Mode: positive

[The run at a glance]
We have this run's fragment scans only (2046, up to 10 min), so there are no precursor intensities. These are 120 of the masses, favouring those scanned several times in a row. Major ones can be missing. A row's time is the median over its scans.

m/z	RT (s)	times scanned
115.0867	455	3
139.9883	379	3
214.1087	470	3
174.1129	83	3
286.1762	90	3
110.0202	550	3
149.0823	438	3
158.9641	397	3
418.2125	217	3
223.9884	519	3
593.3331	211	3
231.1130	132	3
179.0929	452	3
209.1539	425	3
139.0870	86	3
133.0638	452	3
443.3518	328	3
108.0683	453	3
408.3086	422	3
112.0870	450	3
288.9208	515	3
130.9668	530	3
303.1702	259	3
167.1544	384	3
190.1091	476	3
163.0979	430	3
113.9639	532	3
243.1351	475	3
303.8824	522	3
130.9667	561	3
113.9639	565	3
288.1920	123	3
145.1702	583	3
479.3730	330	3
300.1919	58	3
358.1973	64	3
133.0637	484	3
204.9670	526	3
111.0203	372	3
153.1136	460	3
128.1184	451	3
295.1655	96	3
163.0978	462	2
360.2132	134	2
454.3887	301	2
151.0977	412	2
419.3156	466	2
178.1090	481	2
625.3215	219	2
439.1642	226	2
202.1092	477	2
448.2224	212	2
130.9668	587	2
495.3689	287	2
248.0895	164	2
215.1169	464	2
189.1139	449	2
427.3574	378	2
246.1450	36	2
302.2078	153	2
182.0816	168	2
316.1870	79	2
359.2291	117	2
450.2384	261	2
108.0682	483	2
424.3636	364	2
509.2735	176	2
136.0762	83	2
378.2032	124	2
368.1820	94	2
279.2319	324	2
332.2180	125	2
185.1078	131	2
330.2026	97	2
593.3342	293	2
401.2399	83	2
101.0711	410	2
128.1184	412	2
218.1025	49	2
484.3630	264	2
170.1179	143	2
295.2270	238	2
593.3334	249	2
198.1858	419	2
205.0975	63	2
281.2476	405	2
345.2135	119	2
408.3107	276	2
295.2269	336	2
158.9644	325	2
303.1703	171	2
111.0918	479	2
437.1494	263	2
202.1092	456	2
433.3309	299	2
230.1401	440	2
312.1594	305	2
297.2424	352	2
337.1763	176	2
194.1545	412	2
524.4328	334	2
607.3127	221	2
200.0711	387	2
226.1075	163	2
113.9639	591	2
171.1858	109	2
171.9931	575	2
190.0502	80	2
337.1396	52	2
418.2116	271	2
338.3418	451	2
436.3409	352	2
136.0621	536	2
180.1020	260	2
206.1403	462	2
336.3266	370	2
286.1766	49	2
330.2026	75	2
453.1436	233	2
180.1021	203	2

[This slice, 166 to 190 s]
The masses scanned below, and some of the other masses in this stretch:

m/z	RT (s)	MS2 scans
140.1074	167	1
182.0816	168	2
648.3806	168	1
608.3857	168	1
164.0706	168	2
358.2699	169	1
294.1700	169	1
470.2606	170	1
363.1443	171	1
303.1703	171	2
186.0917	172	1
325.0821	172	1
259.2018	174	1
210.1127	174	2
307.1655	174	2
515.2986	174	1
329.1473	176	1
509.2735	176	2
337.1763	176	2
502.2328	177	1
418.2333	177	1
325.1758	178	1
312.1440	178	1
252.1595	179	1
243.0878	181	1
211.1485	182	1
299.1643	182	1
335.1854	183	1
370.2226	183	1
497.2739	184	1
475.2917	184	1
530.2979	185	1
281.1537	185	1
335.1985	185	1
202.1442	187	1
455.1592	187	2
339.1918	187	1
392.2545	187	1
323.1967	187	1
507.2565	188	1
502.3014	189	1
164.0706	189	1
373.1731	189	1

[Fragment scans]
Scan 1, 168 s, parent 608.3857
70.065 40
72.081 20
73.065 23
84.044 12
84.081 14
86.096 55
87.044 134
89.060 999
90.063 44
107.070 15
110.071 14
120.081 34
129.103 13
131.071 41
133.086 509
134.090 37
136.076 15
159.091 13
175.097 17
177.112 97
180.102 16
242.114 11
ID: The ion is C26H58NO14+. Likely class: Organooxygen compounds.
Peaks:
  177.112: C8H17O4+
  133.086: C6H13O3+
  131.071: C6H11O3+
  89.060: C4H9O2+
  87.044: C4H7O2+

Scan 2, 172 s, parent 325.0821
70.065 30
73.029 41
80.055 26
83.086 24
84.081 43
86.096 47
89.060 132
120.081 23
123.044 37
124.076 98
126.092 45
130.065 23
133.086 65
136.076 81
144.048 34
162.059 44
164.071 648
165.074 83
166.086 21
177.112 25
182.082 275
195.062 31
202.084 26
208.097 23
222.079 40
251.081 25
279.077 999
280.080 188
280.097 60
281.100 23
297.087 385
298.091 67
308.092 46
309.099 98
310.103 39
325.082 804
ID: Ion formula probably C17H13N2O5+.
Peaks:
  325.082: precursor
  297.087: C16H13N2O4+
  279.077: C16H11N2O3+
  73.029: C3H5O2+

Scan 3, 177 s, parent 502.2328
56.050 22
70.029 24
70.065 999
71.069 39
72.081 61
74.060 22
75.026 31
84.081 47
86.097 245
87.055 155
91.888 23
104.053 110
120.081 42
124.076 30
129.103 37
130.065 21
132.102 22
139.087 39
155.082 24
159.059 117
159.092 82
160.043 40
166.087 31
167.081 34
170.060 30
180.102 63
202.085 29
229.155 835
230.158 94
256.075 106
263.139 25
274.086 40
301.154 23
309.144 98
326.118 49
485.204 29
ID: Ion C21H36N5O7S+, likely [M+H]+ of C21H35N5O7S; structure open. Likely class: Polypeptides.
Peaks:
  326.118: C14H20N3O4S+
  309.144: C15H21N2O5+
  256.075: C10H14N3O3S+
  229.155: C11H21N2O3+
  180.102: C10H14NO2+
  159.092: C10H11N2+
  159.059: C6H11N2OS+
  120.081: C8H10N+
  104.053: C4H10NS+
  87.055: C3H7N2O+
  86.097: C5H12N+
  84.081: C5H10N+
  72.081: C4H10N+
  70.065: C4H8N+

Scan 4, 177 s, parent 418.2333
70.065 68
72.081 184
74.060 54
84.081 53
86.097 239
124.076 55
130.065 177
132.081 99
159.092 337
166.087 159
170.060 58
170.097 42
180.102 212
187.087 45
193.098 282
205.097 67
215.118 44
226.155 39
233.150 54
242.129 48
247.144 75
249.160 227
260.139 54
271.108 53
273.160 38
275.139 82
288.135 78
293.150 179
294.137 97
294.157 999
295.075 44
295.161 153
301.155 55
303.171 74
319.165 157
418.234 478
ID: Ranked ion formulas (unconfirmed): C22H32N3O5+, score 0.56. Top candidate: [M+H]+ of C22H31N3O5. Assuming C22H32N3O5+: assigned product ions: 319.165 C17H23N2O4+, 303.171 C17H23N2O3+, 301.155 C17H21N2O3+, 293.150 C15H21N2O4+, 288.135 C15H18N3O3+, 275.139 C15H19N2O3+, 271.108 C15H15N2O3+, 260.139 C14H18N3O2+, 249.160 C14H21N2O2+, 247.144 C14H19N2O2+, 242.129 C14H16N3O+, 233.150 C10H21N2O4+, 215.118 C13H15N2O+, 205.097 C11H13N2O2+, 193.098 C10H13N2O2+, 187.087 C11H11N2O+, 180.102 C10H14NO2+, 170.097 C12H12N+, 170.060 C11H8NO+, 166.087 C9H12NO2+, 159.092 C10H11N2+, 132.081 C9H10N+, 130.065 C9H8N+, 124.076 C7H10NO+, 86.097 C5H12N+, 84.081 C5H10N+, 74.060 C3H8NO+, 72.081 C4H10N+, 70.065 C4H8N+.

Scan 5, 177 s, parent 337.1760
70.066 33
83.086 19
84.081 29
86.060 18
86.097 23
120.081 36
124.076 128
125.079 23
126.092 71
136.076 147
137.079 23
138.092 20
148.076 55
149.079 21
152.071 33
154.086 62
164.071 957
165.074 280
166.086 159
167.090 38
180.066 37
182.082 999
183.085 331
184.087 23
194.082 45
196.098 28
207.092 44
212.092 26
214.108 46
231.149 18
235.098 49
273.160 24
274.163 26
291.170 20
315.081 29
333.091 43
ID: Ion C17H25N2O5+, likely [M+H]+ of C17H24N2O5; structure open. This scan alone may not settle the call.
Peaks:
  235.098: C13H15O4+
  214.108: C10H16NO4+
  207.092: C14H11N2+
  194.082: C10H12NO3+
  182.082: C9H12NO3+
  166.086: C9H12NO2+
  164.071: C9H10NO2+
  154.086: C8H12NO2+
  148.076: C9H10NO+
  136.076: C8H10NO+
  126.092: C7H12NO+
  124.076: C7H10NO+

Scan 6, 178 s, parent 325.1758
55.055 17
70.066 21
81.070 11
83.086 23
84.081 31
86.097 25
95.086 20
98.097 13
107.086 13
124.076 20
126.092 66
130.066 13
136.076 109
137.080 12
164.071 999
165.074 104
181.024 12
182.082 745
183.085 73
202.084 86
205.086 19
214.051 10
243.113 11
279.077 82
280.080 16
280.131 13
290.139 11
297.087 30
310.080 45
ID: Ion formula probably C16H25N2O5+. This ion alone may not settle the call.
Peaks:
  182.082: C9H12NO3+
  164.071: C9H10NO2+
  136.076: C8H10NO+
  126.092: C7H12NO+

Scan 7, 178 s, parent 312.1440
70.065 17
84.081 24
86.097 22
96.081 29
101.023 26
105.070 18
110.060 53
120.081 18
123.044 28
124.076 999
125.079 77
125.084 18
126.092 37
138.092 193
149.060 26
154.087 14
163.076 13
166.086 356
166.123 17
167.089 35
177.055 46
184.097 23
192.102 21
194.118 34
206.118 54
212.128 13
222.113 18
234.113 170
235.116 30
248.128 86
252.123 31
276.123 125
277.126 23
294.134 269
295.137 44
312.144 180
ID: The ion is C15H22NO6+.
Peaks:
  312.144: precursor
  294.134: C15H20NO5+
  276.123: C15H18NO4+
  248.128: C14H18NO3+
  234.113: C13H16NO3+
  206.118: C12H16NO2+
  177.055: C10H9O3+
  166.086: C9H12NO2+
  138.092: C8H12NO+
  124.076: C7H10NO+
  110.060: C6H8NO+

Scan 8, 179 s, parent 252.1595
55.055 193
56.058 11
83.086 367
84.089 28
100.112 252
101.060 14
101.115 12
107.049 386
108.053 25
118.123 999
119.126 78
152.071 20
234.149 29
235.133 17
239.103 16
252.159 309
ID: Ion C14H22NO3+, likely [M+H]+ of C14H21NO3; structure open.
Peaks:
  252.159: precursor
  118.123: C6H16NO+
  107.049: C7H7O+
  100.112: C6H14N+
  83.086: C6H11+
  55.055: C4H7+

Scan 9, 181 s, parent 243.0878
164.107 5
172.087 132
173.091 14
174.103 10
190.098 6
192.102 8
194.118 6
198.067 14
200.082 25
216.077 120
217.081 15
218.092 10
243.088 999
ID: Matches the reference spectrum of lumichrome. Formula C12H10N4O2, ion [M+H]+, structure Cc1cc2nc3[nH]c(=O)[nH]c(=O)c3nc2cc1C. Belongs to Organoheterocyclic compounds / Pteridines and derivatives.
Peaks:
  243.088: precursor
  216.077: C11H10N3O2+
  200.082: C11H10N3O+
  198.067: C11H8N3O+
  172.087: C10H10N3+

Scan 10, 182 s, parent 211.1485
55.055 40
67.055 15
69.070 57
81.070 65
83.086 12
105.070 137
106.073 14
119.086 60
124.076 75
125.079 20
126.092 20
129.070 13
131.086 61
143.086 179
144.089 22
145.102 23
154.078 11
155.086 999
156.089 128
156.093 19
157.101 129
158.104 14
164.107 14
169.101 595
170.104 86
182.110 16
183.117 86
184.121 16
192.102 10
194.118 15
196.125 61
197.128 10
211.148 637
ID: The ion is C16H19+.
Peaks:
  211.148: precursor
  183.117: C14H15+
  169.101: C13H13+
  157.101: C12H13+
  155.086: C12H11+
  143.086: C11H11+
  131.086: C10H11+
  119.086: C9H11+
  105.070: C8H9+
  81.070: C6H9+
  69.070: C5H9+

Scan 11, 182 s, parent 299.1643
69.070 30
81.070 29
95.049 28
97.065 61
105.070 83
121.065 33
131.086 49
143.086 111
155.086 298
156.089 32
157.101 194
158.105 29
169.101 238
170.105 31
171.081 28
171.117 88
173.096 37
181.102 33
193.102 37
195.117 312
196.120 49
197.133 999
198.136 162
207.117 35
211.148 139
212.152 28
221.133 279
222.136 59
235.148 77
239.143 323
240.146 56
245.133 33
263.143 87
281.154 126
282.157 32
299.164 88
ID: The ion is C19H23O3+.
Peaks:
  299.164: precursor
  281.154: C19H21O2+
  263.143: C19H19O+
  239.143: C17H19O+
  235.148: C18H19+
  221.133: C17H17+
  211.148: C16H19+
  197.133: C15H17+
  195.117: C15H15+
  171.117: C13H15+
  169.101: C13H13+
  157.101: C12H13+
  155.086: C12H11+
  143.086: C11H11+
  131.086: C10H11+
  105.070: C8H9+
  97.065: C6H9O+

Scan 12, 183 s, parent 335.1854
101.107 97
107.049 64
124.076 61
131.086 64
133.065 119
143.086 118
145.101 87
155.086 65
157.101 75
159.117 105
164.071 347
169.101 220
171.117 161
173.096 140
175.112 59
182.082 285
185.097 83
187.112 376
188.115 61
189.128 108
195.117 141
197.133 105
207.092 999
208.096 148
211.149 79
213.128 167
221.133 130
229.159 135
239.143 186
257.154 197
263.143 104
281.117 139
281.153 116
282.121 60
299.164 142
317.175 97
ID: Ion formula probably C19H27O5+.
Peaks:
  317.175: C19H25O4+
  299.164: C19H23O3+
  281.153: C19H21O2+
  263.143: C19H19O+
  257.154: C17H21O2+
  239.143: C17H19O+
  229.159: C16H21O+
  221.133: C17H17+
  213.128: C15H17O+
  211.149: C16H19+
  197.133: C15H17+
  189.128: C13H17O+
  187.112: C13H15O+
  185.097: C13H13O+
  175.112: C12H15O+
  173.096: C12H13O+
  171.117: C13H15+
  169.101: C13H13+
  159.117: C12H15+
  157.101: C12H13+
  155.086: C12H11+
  145.101: C11H13+
  143.086: C11H11+
  133.065: C9H9O+
  131.086: C10H11+
  107.049: C7H7O+
Possible structures for C19H26O5 [M+H]+ (probability):
  CC1=CC2=CC(=O)C(C)C(CCC3CC(O)CC(=O)O3)C2C(O)C1 (in silico) (7%)
  Cc1c(C=CC(O)CC(O)CC(=O)O)ccc2c1C(O)CC(C)C2 (5%)
  CC1C=Cc2cc(CO)ccc2C1CCC(O)CC(O)CC(=O)O (4%)
  not listed (84%)

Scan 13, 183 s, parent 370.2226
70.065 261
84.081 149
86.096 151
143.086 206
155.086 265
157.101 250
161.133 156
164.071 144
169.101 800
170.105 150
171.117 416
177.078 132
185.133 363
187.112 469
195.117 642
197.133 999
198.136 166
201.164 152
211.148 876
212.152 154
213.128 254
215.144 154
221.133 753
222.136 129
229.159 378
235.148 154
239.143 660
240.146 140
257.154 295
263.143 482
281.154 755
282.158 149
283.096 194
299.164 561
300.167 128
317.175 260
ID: The ion is C19H32NO6+.
Peaks:
  317.175: C19H25O4+
  299.164: C19H23O3+
  281.154: C19H21O2+
  257.154: C17H21O2+
  239.143: C17H19O+
  235.148: C18H19+
  229.159: C16H21O+
  221.133: C17H17+
  211.148: C16H19+
  201.164: C15H21+
  197.133: C15H17+
  195.117: C15H15+
  187.112: C13H15O+
  185.133: C14H17+
  177.078: C10H11NO2+•
  171.117: C13H15+
  169.101: C13H13+
  164.071: C9H10NO2+
  161.133: C12H17+
  157.101: C12H13+
  155.086: C12H11+
  143.086: C11H11+

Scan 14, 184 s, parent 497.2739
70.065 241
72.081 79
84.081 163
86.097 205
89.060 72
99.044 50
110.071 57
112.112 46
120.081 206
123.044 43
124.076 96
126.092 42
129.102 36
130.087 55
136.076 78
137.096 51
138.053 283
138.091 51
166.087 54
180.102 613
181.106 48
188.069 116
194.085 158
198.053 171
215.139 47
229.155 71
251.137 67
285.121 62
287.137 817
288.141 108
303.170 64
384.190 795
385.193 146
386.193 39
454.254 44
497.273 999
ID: Ion C25H38N4NaO5+, likely [M+Na]+ of C25H38N4O5; structure open. Likely class: Polypeptides.
Peaks:
  497.273: precursor
  384.190: C19H27N3NaO4+
  303.170: C17H23N2O3+
  287.137: C14H20N2NaO3+
  285.121: C14H18N2NaO3+
  251.137: C11H20N2NaO3+
  229.155: C11H21N2O3+
  215.139: C10H19N2O3+
  198.053: C10H9NNaO2+
  188.069: C9H11NNaO2+
  180.102: C10H14NO2+
  166.087: C9H12NO2+
  138.091: C8H12NO+
  138.053: C5H9NNaO2+
  137.096: C9H13O+
  136.076: C8H10NO+
  130.087: C6H12NO2+
  129.102: C6H13N2O+
  126.092: C7H12NO+
  124.076: C7H10NO+
  123.044: C7H7O2+
  120.081: C8H10N+
  112.112: C7H14N+
  110.071: C5H8N3+
  99.044: C5H7O2+
  86.097: C5H12N+
  84.081: C5H10N+
  72.081: C4H10N+
  70.065: C4H8N+
Possible structures for C25H38N4O5 [M+Na]+ (probability):
  CCC(C)C(NC(=O)C1CCCN1C(=O)C(Cc1ccccc1)NC(=O)C(N)C(C)C)C(=O)O (in silico) (7%)
  CC(C)CC(NC(=O)C1CCCN1C(=O)C(Cc1ccccc1)NC(=O)C(N)C(C)C)C(=O)O (in silico) (6%)
  not listed (87%)

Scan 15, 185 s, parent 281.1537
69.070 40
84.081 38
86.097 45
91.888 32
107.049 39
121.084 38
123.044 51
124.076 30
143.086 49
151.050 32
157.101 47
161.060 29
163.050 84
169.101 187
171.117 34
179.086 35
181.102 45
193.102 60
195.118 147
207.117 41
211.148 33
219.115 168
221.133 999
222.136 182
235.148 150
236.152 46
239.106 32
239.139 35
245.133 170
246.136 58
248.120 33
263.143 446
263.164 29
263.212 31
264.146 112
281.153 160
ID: The ion is C19H21O2+.
Peaks:
  281.153: precursor
  263.143: C19H19O+
  245.133: C19H17+
  235.148: C18H19+
  221.133: C17H17+
  207.117: C16H15+
  195.118: C15H15+
  193.102: C15H13+
  181.102: C14H13+
  169.101: C13H13+
  157.101: C12H13+
  143.086: C11H11+
  123.044: C7H7O2+

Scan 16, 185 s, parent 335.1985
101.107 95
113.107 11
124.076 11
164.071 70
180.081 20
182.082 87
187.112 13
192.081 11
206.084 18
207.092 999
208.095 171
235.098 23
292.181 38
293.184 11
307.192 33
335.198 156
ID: Ion C19H23N6+, likely [M+H]+ of C19H22N6; structure open. Likely class: Benzene and substituted derivatives.
Peaks:
  335.198: precursor
  207.092: C14H11N2+
  101.107: C5H13N2+
Possible structures for C19H22N6 [M+H]+ (probability):
  CCCCC(N)=NCc1ccc(-c2ccccc2-c2nn[nH]n2)cc1 (29%)
  CN1CCN(Cc2ccc(-c3ccccc3-c3nn[nH]n3)cc2)CC1 (17%)
  not listed (54%)

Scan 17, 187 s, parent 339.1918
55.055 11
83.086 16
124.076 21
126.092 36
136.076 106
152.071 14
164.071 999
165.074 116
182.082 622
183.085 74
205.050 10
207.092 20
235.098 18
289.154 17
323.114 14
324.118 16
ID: Ion formula probably C17H27N2O5+. This ion alone may not settle the call.
Peaks:
  182.082: C9H12NO3+
  164.071: C9H10NO2+
  136.076: C8H10NO+

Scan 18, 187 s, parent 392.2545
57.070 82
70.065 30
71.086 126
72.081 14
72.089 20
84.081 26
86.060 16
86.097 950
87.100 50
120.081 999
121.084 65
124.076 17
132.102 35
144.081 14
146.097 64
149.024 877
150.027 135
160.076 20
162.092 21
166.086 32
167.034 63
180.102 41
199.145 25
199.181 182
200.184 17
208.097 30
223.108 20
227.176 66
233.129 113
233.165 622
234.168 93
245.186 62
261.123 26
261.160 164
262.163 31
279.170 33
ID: Ion C21H34N3O4+, likely [M+H]+ of C21H33N3O4; structure open.
Peaks:
  261.160: C15H21N2O2+
  245.186: C12H25N2O3+
  233.165: C14H21N2O+
  233.129: C13H17N2O2+
  227.176: C12H23N2O2+
  199.181: C11H23N2O+
  180.102: C10H14NO2+
  167.034: C8H7O4+
  149.024: C8H5O3+
  146.097: C10H12N+
  120.081: C8H10N+
  86.097: C5H12N+
  71.086: C5H11+
  57.070: C4H9+
Possible structures for C21H33N3O4 [M+H]+ (probability):
  Ile-Phe-Ile, CCC(C)C(N)C(=O)NC(Cc1ccccc1)C(=O)NC(C(=O)O)C(C)CC (9%)
  Leu-Phe-Ile, CCC(C)C(NC(=O)C(Cc1ccccc1)NC(=O)C(N)CC(C)C)C(=O)O (7%)
  Leu-Phe-Leu, CC(C)CC(N)C(=O)NC(Cc1ccccc1)C(=O)NC(CC(C)C)C(=O)O (5%)
  Ile-Phe-Leu, CCC(C)C(N)C(=O)NC(Cc1ccccc1)C(=O)NC(CC(C)C)C(=O)O (3%)
  not listed (76%)

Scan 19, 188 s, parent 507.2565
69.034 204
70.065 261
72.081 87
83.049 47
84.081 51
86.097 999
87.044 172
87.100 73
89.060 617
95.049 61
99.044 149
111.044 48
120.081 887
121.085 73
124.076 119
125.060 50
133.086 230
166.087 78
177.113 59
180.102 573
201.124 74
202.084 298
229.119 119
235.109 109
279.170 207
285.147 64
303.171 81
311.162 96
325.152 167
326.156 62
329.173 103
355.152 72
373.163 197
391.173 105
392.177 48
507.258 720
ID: Fragments with one fitting formula: 166.087 C9H12NO2+, 133.086 C6H13O3+, 124.076 C7H10NO+, 120.081 C8H10N+, 99.044 C5H7O2+, 95.049 C6H7O+, 89.060 C4H9O2+, 87.044 C4H7O2+, 86.097 C5H12N+, 84.081 C5H10N+, 72.081 C4H10N+, 70.065 C4H8N+, 69.034 C4H5O+. Possible markers: 133.086 (polyethylene glycol unit), 120.081 (phenylalanine immonium), 89.060 (polyethylene glycol unit).

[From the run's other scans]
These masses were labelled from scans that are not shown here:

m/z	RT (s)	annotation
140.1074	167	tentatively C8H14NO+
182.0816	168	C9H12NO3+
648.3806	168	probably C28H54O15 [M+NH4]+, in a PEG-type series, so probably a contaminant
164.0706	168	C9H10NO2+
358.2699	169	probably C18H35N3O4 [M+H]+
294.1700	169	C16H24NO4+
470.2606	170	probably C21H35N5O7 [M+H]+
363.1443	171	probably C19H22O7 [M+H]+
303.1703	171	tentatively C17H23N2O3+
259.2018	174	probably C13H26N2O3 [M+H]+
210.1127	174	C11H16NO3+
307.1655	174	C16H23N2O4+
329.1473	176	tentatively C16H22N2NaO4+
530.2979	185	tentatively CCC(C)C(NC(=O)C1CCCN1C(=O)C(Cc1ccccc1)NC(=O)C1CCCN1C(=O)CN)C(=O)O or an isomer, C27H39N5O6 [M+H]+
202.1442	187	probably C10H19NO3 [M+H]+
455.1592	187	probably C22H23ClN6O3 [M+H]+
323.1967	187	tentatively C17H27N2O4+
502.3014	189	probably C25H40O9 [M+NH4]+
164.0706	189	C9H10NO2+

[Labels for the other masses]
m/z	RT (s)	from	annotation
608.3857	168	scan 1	C26H58NO14+
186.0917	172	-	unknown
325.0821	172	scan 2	tentatively C17H13N2O5+
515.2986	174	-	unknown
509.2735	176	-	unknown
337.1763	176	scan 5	probably C17H24N2O5 [M+H]+
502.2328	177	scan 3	probably C21H35N5O7S [M+H]+
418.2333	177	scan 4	unknown
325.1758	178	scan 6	tentatively C16H25N2O5+
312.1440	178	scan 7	C15H22NO6+
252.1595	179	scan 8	probably C14H21NO3 [M+H]+
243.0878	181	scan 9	putatively lumichrome, C12H10N4O2 [M+H]+
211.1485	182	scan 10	C16H19+
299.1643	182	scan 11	C19H23O3+
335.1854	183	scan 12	tentatively C19H27O5+
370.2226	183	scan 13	C19H32NO6+
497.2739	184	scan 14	probably C25H38N4O5 [M+Na]+
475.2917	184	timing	probably [M+H]+ of the molecule that gives 497.2739 (C25H38N4O5)
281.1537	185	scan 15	C19H21O2+
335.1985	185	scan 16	probably C19H22N6 [M+H]+
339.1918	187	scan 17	tentatively C17H27N2O5+
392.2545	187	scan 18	probably C21H33N3O4 [M+H]+
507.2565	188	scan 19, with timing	probably [M+Na]+ of the molecule that gives 502.3014 (C25H40O9)
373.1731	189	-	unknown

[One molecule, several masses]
- At 184 s, 2 masses probably come from one molecule, C25H38N4O5: 497.2739 [M+Na]+ and 475.2917 [M+H]+.
- At 189 s, 2 masses probably come from one molecule, C25H40O9: 502.3014 [M+NH4]+ and 507.2565 [M+Na]+.